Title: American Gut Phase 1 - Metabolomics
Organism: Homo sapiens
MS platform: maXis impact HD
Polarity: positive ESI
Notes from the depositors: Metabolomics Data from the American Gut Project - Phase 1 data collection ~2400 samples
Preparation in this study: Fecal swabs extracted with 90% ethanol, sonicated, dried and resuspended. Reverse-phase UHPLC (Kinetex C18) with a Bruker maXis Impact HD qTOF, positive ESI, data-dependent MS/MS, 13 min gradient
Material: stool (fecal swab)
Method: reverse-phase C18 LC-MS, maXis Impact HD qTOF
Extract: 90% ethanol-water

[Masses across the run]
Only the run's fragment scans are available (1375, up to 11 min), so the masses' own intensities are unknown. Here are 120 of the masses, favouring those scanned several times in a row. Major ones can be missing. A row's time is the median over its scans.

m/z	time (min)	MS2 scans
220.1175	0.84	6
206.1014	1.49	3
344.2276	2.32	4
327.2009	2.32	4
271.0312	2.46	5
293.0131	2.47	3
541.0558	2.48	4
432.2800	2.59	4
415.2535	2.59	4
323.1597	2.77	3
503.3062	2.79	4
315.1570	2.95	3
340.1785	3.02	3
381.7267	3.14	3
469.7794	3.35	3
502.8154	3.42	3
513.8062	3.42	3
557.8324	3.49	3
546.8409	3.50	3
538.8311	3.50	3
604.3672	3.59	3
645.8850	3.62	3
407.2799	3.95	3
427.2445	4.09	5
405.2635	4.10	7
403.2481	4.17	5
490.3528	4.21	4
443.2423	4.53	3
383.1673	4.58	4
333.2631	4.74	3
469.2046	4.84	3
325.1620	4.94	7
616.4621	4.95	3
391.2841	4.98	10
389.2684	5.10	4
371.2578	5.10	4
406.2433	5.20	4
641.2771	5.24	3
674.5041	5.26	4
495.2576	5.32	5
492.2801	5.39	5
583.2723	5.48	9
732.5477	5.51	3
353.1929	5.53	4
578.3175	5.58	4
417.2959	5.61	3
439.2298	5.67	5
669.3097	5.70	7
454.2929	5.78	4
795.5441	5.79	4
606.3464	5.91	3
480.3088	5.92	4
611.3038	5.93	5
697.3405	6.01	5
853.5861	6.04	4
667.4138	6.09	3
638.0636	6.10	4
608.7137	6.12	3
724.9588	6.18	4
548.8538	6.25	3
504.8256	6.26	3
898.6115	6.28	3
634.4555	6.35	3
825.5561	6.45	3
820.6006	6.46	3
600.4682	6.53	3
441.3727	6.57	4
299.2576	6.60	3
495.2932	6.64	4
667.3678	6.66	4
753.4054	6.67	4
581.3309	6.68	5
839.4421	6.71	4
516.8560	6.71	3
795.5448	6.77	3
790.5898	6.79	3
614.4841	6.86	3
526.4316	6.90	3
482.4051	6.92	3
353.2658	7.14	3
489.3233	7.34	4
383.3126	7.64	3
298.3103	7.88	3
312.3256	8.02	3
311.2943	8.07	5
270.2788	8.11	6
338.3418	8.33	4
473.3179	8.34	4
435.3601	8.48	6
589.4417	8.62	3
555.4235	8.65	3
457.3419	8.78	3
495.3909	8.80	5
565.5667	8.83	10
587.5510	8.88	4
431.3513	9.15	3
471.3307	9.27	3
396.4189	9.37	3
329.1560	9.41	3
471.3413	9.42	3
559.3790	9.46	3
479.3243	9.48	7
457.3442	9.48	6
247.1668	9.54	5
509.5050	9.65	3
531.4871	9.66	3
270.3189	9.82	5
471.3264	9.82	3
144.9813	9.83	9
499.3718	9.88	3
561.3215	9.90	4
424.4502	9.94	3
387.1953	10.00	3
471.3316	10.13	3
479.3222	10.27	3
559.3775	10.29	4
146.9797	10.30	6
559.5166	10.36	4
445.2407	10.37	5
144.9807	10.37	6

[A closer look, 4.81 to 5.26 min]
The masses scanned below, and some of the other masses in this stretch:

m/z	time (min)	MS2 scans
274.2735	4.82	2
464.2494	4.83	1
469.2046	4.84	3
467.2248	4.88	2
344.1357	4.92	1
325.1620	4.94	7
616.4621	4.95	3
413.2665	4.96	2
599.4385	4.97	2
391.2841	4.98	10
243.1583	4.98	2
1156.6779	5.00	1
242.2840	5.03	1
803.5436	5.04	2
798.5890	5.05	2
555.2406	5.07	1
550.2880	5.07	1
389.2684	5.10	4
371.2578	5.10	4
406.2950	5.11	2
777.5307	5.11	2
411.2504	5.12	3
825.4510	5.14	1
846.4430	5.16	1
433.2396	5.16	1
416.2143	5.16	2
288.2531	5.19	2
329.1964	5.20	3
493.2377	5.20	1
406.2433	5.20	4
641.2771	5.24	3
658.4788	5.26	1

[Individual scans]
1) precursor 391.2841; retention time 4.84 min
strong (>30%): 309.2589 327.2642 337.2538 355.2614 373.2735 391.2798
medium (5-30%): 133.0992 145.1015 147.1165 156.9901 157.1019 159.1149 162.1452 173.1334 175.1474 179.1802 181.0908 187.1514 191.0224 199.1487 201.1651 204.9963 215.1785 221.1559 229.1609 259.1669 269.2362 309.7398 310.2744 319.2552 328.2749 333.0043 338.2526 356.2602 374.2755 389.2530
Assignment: Ion formula C24H39O4+; adduct and structure open. Estimated probability 1.00. Class: Steroids and steroid derivatives.
Fragment ions:
- m/z 145.1015 C11H13+
- m/z 147.1165 C11H15+
- m/z 157.1019 C12H13+
- m/z 175.1474 C13H19+
- m/z 179.1802 C13H23+
- m/z 199.1487 C15H19+
- m/z 215.1785 C16H23+
- m/z 309.2589 C23H33+
- m/z 328.2749 C23H36O+•
- m/z 337.2538 C24H33O+
- m/z 355.2614 C24H35O2+
- m/z 373.2735 C24H37O3+
- m/z 391.2798 precursor

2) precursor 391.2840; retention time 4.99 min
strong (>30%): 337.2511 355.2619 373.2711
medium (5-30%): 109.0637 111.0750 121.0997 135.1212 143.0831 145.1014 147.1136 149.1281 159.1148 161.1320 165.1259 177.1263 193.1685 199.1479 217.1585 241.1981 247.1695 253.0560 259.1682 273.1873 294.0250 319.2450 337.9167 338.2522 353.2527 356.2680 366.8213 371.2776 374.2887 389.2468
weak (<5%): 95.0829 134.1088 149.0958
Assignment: Ion formula C24H39O4+; adduct and structure open. Estimated probability 1.00. Class: Steroids and steroid derivatives.
Fragment ions:
- m/z 109.0637 C7H9O+
- m/z 145.1014 C11H13+
- m/z 149.0958 C10H13O+
- m/z 161.1320 C12H17+
- m/z 177.1263 C12H17O+
- m/z 199.1479 C15H19+
- m/z 217.1585 C15H21O+
- m/z 247.1695 C16H23O2+
- m/z 259.1682 C17H23O2+
- m/z 337.2511 C24H33O+
- m/z 355.2619 C24H35O2+
- m/z 373.2711 C24H37O3+

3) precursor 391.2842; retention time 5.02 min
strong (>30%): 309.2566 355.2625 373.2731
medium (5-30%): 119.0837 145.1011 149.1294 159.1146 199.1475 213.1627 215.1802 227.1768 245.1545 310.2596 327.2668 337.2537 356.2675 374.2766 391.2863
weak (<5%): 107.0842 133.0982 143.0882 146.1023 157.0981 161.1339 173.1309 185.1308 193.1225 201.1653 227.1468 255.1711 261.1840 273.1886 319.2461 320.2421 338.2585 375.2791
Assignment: Tentative: 12-Ketolithocholic acid (C24H38O4, [M+H]+), CC(CCC(=O)O)C1CCC2C3CCC4CC(O)CCC4(C)C3CC(=O)C12C, or a close isomer. Compound class: Lipids and lipid-like molecules / Steroids and steroid derivatives.
Fragment ions:
- m/z 145.1011 C11H13+
- m/z 193.1225 C12H17O2+
- m/z 199.1475 C15H19+
- m/z 213.1627 C16H21+
- m/z 215.1802 C16H23+
- m/z 245.1545 C16H21O2+
- m/z 261.1840 C17H25O2+
- m/z 309.2566 C23H33+
- m/z 327.2668 C23H35O+
- m/z 337.2537 C24H33O+
- m/z 355.2625 C24H35O2+
- m/z 373.2731 C24H37O3+
- m/z 391.2863 precursor

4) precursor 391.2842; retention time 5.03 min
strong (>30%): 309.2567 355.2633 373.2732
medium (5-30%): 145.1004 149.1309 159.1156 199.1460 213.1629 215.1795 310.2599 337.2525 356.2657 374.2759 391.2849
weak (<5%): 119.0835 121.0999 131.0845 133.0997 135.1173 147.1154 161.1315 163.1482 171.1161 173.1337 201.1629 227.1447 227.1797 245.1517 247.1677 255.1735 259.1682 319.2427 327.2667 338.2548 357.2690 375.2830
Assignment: C24H38O4, seen as [M+H]+. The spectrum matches 12-Ketolithocholic acid, CC(CCC(=O)O)C1CCC2C3CCC4CC(O)CCC4(C)C3CC(=O)C12C (MSI level 2). (Steroids and steroid derivatives).
Fragment ions:
- m/z 145.1004 C11H13+
- m/z 161.1315 C12H17+
- m/z 163.1482 C12H19+
- m/z 201.1629 C15H21+
- m/z 213.1629 C16H21+
- m/z 215.1795 C16H23+
- m/z 227.1797 C17H23+
- m/z 245.1517 C16H21O2+
- m/z 247.1677 C16H23O2+
- m/z 259.1682 C17H23O2+
- m/z 309.2567 C23H33+
- m/z 319.2427 C24H31+
- m/z 327.2667 C23H35O+
- m/z 337.2525 C24H33O+
- m/z 355.2633 C24H35O2+
- m/z 373.2732 C24H37O3+
- m/z 391.2849 precursor

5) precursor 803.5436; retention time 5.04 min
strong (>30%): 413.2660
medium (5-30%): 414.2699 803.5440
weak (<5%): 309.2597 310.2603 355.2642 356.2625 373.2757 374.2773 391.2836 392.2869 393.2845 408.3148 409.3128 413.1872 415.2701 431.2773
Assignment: Appears at about the same time as scan 4, and the two masses fit one molecule, C24H38O4, as [M+H]+ there and [2M+Na]+ here. That would make the ion C48H76NaO8+.

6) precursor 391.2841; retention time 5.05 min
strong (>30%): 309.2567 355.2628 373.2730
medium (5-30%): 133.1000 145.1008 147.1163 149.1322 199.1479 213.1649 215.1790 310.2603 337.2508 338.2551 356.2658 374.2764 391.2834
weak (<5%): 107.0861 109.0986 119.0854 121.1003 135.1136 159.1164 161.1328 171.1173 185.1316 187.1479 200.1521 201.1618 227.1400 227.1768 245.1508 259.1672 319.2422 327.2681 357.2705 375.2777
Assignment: Level 2: 12-Ketolithocholic acid | C24H38O4 | [M+H]+ | C12CCC3CC(O)CCC3(C)C1CC(=O)C1(C)C(C(C)CCC(=O)O)CCC21. (Lipids and lipid-like molecules > Steroids and steroid derivatives).
Fragment ions:
- m/z 145.1008 C11H13+
- m/z 149.1322 C11H17+
- m/z 161.1328 C12H17+
- m/z 199.1479 C15H19+
- m/z 215.1790 C16H23+
- m/z 259.1672 C17H23O2+
- m/z 309.2567 C23H33+
- m/z 319.2422 C24H31+
- m/z 327.2681 C23H35O+
- m/z 337.2508 C24H33O+
- m/z 355.2628 C24H35O2+
- m/z 373.2730 C24H37O3+
- m/z 391.2834 precursor

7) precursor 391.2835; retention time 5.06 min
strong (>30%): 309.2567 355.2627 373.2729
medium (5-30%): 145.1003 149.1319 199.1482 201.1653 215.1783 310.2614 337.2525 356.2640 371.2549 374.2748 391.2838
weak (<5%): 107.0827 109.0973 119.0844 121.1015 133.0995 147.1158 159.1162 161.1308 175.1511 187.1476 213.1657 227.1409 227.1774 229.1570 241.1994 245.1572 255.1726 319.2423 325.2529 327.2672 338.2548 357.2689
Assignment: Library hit: 12-Ketolithocholic acid; C24H38O4; [M+H]+; CC(CCC(=O)O)C1CCC2C3CCC4CC(O)CCC4(C)C3CC(=O)C12C.
Fragment ions:
- m/z 145.1003 C11H13+
- m/z 149.1319 C11H17+
- m/z 199.1482 C15H19+
- m/z 215.1783 C16H23+
- m/z 229.1570 C16H21O+
- m/z 309.2567 C23H33+
- m/z 319.2423 C24H31+
- m/z 327.2672 C23H35O+
- m/z 337.2525 C24H33O+
- m/z 355.2627 C24H35O2+
- m/z 373.2729 C24H37O3+
- m/z 391.2838 precursor

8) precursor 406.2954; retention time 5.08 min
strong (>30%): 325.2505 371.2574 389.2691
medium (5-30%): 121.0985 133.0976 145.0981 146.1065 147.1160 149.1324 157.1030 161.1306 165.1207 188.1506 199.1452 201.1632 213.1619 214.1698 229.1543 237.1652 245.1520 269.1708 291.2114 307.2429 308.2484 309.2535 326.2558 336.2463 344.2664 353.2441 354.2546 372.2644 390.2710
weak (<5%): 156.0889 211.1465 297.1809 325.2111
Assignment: C24H40NO4+; most likely C24H36O4 as [M+NH4]+. No structure assigned. Estimated probability 0.96. Class: Steroids and steroid derivatives.
Fragment ions:
- m/z 147.1160 C11H15+
- m/z 149.1324 C11H17+
- m/z 201.1632 C15H21+
- m/z 211.1465 C16H19+
- m/z 245.1520 C16H21O2+
- m/z 291.2114 C22H27+
- m/z 307.2429 C23H31+
- m/z 325.2505 C23H33O+
- m/z 371.2574 C24H35O3+
- m/z 372.2644 C24H36O3+•
- m/z 389.2691 C24H37O4+
Possible structures for C24H36O4 [M+NH4]+ (probability):
- 3,12-Diketocholanic acid, CC(CCC(=O)O)C1CCC2C3CCC4CC(=O)CCC4(C)C3CC(=O)C12C: 40%
- 3,7-Diketocholanic acid, CC(CCC(=O)O)C1CCC2C3C(=O)CC4CC(=O)CCC4(C)C3CCC12C: 3%
- other: 57%

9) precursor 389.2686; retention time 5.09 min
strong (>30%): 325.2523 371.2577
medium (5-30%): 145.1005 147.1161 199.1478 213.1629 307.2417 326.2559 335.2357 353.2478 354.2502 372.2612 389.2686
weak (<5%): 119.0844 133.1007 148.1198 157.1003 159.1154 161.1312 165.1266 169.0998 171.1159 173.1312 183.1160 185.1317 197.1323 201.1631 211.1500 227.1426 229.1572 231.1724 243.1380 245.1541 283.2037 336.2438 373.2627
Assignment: Elutes with scan 8, and the two masses fit one molecule, C24H36O4, as [M+NH4]+ there and [M+H]+ here. So this ion is probably C24H37O4+.
Fragment ions:
- m/z 145.1005 C11H13+
- m/z 147.1161 C11H15+
- m/z 199.1478 C15H19+
- m/z 213.1629 C16H21+
- m/z 307.2417 C23H31+
- m/z 325.2523 C23H33O+
- m/z 335.2357 C24H31O+
- m/z 353.2478 C24H33O2+
- m/z 371.2577 C24H35O3+
- m/z 389.2686 precursor

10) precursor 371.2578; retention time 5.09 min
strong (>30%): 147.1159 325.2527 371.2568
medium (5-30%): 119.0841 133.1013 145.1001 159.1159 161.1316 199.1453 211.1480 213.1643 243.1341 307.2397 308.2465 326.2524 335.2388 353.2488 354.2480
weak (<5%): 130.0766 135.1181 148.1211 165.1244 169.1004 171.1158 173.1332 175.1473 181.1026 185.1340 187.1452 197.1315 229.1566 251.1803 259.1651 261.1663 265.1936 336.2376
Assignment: Elutes with scan 8, and together they fit one molecule, C24H36O4, as [M+NH4]+ there and [M+H-H2O]+ here. The ion is then C24H35O3+.
Fragment ions:
- m/z 133.1013 C10H13+
- m/z 145.1001 C11H13+
- m/z 147.1159 C11H15+
- m/z 159.1159 C12H15+
- m/z 161.1316 C12H17+
- m/z 171.1158 C13H15+
- m/z 175.1473 C13H19+
- m/z 197.1315 C15H17+
- m/z 211.1480 C16H19+
- m/z 213.1643 C16H21+
- m/z 265.1936 C20H25+
- m/z 307.2397 C23H31+
- m/z 325.2527 C23H33O+
- m/z 353.2488 C24H33O2+
- m/z 371.2568 precursor

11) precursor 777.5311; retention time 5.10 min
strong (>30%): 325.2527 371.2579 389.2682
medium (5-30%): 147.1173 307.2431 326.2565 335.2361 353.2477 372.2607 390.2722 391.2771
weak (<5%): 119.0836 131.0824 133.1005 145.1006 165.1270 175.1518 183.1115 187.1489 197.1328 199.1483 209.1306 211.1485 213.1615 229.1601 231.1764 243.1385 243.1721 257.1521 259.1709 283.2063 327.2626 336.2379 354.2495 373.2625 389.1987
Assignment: Appears at about the same time as scan 8, and together they fit one molecule, C24H36O4, as [M+NH4]+ there and [2M+H]+ here. So this ion is probably C48H73O8+.
Fragment ions:
- m/z 147.1173 C11H15+
- m/z 199.1483 C15H19+
- m/z 307.2431 C23H31+
- m/z 325.2527 C23H33O+
- m/z 335.2361 C24H31O+
- m/z 353.2477 C24H33O2+
- m/z 371.2579 C24H35O3+
- m/z 389.2682 C24H37O4+

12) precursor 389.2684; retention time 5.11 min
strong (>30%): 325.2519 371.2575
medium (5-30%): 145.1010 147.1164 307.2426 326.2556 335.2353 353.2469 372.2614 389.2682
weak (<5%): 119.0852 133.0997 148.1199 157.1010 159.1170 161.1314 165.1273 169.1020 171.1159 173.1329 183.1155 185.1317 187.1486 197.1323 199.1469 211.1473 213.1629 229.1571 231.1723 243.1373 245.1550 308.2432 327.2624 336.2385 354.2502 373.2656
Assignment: Appears at about the same time as scan 8, and together they fit one molecule, C24H36O4, as [M+NH4]+ there and [M+H]+ here. The ion is then C24H37O4+.
Fragment ions:
- m/z 145.1010 C11H13+
- m/z 147.1164 C11H15+
- m/z 199.1469 C15H19+
- m/z 213.1629 C16H21+
- m/z 307.2426 C23H31+
- m/z 325.2519 C23H33O+
- m/z 335.2353 C24H31O+
- m/z 353.2469 C24H33O2+
- m/z 371.2575 C24H35O3+
- m/z 389.2682 precursor

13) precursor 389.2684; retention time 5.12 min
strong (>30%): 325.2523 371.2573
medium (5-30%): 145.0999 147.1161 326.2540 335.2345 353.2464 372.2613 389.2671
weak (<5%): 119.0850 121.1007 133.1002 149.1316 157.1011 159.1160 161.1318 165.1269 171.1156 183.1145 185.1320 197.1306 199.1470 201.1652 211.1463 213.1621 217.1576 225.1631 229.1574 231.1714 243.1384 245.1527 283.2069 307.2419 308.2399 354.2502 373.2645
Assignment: Elutes with scan 8, and together they fit one molecule, C24H36O4, as [M+NH4]+ there and [M+H]+ here. The ion is then C24H37O4+.
Fragment ions:
- m/z 145.0999 C11H13+
- m/z 147.1161 C11H15+
- m/z 325.2523 C23H33O+
- m/z 335.2345 C24H31O+
- m/z 353.2464 C24H33O2+
- m/z 371.2573 C24H35O3+
- m/z 389.2671 precursor

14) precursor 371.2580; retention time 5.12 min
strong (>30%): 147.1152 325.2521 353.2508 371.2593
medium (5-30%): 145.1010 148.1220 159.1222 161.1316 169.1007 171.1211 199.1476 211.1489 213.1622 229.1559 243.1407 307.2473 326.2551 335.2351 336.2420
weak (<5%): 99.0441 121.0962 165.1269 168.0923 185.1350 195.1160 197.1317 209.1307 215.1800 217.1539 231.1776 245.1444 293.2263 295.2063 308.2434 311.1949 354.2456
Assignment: Comes out with scan 8, and the two masses fit one molecule, C24H36O4, as [M+NH4]+ there and [M+H-H2O]+ here. The ion is then C24H35O3+.
Fragment ions:
- m/z 99.0441 C5H7O2+
- m/z 145.1010 C11H13+
- m/z 161.1316 C12H17+
- m/z 165.1269 C11H17O+
- m/z 169.1007 C13H13+
- m/z 195.1160 C15H15+
- m/z 197.1317 C15H17+
- m/z 199.1476 C15H19+
- m/z 211.1489 C16H19+
- m/z 213.1622 C16H21+
- m/z 215.1800 C16H23+
- m/z 293.2263 C22H29+
- m/z 295.2063 C21H27O+
- m/z 325.2521 C23H33O+
- m/z 335.2351 C24H31O+
- m/z 371.2593 precursor

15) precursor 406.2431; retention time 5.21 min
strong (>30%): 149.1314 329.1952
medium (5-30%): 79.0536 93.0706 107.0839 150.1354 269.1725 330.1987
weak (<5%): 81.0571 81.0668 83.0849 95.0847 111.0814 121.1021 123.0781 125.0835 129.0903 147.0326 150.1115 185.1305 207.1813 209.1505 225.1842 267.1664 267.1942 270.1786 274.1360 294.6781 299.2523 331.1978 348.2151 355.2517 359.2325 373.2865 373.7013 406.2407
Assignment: C19H36NO8+; most likely C19H32O8 as [M+NH4]+. No structure assigned. Estimated probability 0.97. Class: Carboxylic acids and derivatives.
Fragment ions:
- m/z 79.0536 C6H7+
- m/z 93.0706 C7H9+
- m/z 149.1314 C11H17+
- m/z 329.1952 C17H29O6+
- m/z 406.2407 precursor

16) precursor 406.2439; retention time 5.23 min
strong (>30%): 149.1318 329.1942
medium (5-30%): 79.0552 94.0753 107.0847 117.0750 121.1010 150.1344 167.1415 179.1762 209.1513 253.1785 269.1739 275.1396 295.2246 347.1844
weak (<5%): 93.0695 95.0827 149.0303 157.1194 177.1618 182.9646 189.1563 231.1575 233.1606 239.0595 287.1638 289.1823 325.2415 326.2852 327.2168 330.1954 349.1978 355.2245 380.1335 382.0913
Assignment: C19H36NO8+; most likely C19H32O8 as [M+NH4]+. No structure assigned. Estimated probability 0.94. Class: Carboxylic acids and derivatives.
Fragment ions:
- m/z 107.0847 C8H11+
- m/z 121.1010 C9H13+
- m/z 149.1318 C11H17+
- m/z 231.1575 C12H23O4+
- m/z 253.1785 C15H25O3+
- m/z 269.1739 C15H25O4+
- m/z 287.1638 C18H23O3+
- m/z 295.2246 C18H31O3+
- m/z 327.2168 C18H31O5+
- m/z 329.1942 C17H29O6+

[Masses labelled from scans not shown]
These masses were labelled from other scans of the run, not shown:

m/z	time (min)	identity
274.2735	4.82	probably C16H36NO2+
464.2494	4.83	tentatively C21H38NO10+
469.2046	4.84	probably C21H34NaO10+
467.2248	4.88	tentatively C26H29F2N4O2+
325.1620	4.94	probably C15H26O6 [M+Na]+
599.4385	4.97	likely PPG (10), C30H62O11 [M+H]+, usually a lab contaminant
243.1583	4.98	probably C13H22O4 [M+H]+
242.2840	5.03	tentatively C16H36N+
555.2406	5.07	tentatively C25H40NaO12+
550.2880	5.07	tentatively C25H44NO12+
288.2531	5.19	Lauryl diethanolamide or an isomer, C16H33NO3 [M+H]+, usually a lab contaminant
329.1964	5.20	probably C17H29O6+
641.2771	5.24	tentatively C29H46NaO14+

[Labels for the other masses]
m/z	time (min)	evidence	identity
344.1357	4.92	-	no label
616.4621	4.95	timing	probably [M+NH4]+ of the molecule that gives 599.4385 (likely PPG (10)), usually a lab contaminant
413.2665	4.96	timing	probably [M+Na]+ of the molecule that gives 391.2841 (putatively 12-Ketolithocholic acid)
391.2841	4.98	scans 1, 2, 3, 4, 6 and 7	putatively 12-Ketolithocholic acid, C24H38O4 [M+H]+
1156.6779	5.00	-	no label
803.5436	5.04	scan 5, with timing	probably [2M+Na]+ of the molecule that gives 391.2841 (putatively 12-Ketolithocholic acid)
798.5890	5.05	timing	probably [2M+NH4]+ of the molecule that gives 391.2841 (putatively 12-Ketolithocholic acid)
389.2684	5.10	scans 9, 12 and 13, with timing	probably [M+H]+ of the molecule that gives 406.2950 (C24H36O4)
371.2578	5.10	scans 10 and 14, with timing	probably [M+H-H2O]+ of the molecule that gives 406.2950 (C24H36O4)
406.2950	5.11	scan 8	probably C24H36O4 [M+NH4]+
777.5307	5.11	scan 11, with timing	probably [2M+H]+ of the molecule that gives 406.2950 (C24H36O4)
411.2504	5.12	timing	probably [M+Na]+ of the molecule that gives 406.2950 (C24H36O4)
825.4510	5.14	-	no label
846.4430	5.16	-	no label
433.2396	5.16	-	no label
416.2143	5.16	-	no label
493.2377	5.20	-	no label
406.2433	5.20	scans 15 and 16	probably C19H32O8 [M+NH4]+
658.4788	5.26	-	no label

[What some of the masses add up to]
- At 4.97 min, 2 masses probably come from one molecule, likely PPG (10) (C30H62O11), usually a lab contaminant: 599.4385 [M+H]+ and 616.4621 [M+NH4]+.
- At 4.98 min, 4 masses probably come from one molecule, putatively 12-Ketolithocholic acid (C24H38O4): 391.2841 [M+H]+, 413.2665 [M+Na]+, 803.5436 [2M+Na]+ and 798.5890 [2M+NH4]+.
- At 5.11 min, 5 masses probably come from one molecule, C24H36O4: 406.2950 [M+NH4]+, 389.2684 [M+H]+, 411.2504 [M+Na]+, 371.2578 [M+H-H2O]+ and 777.5307 [2M+H]+.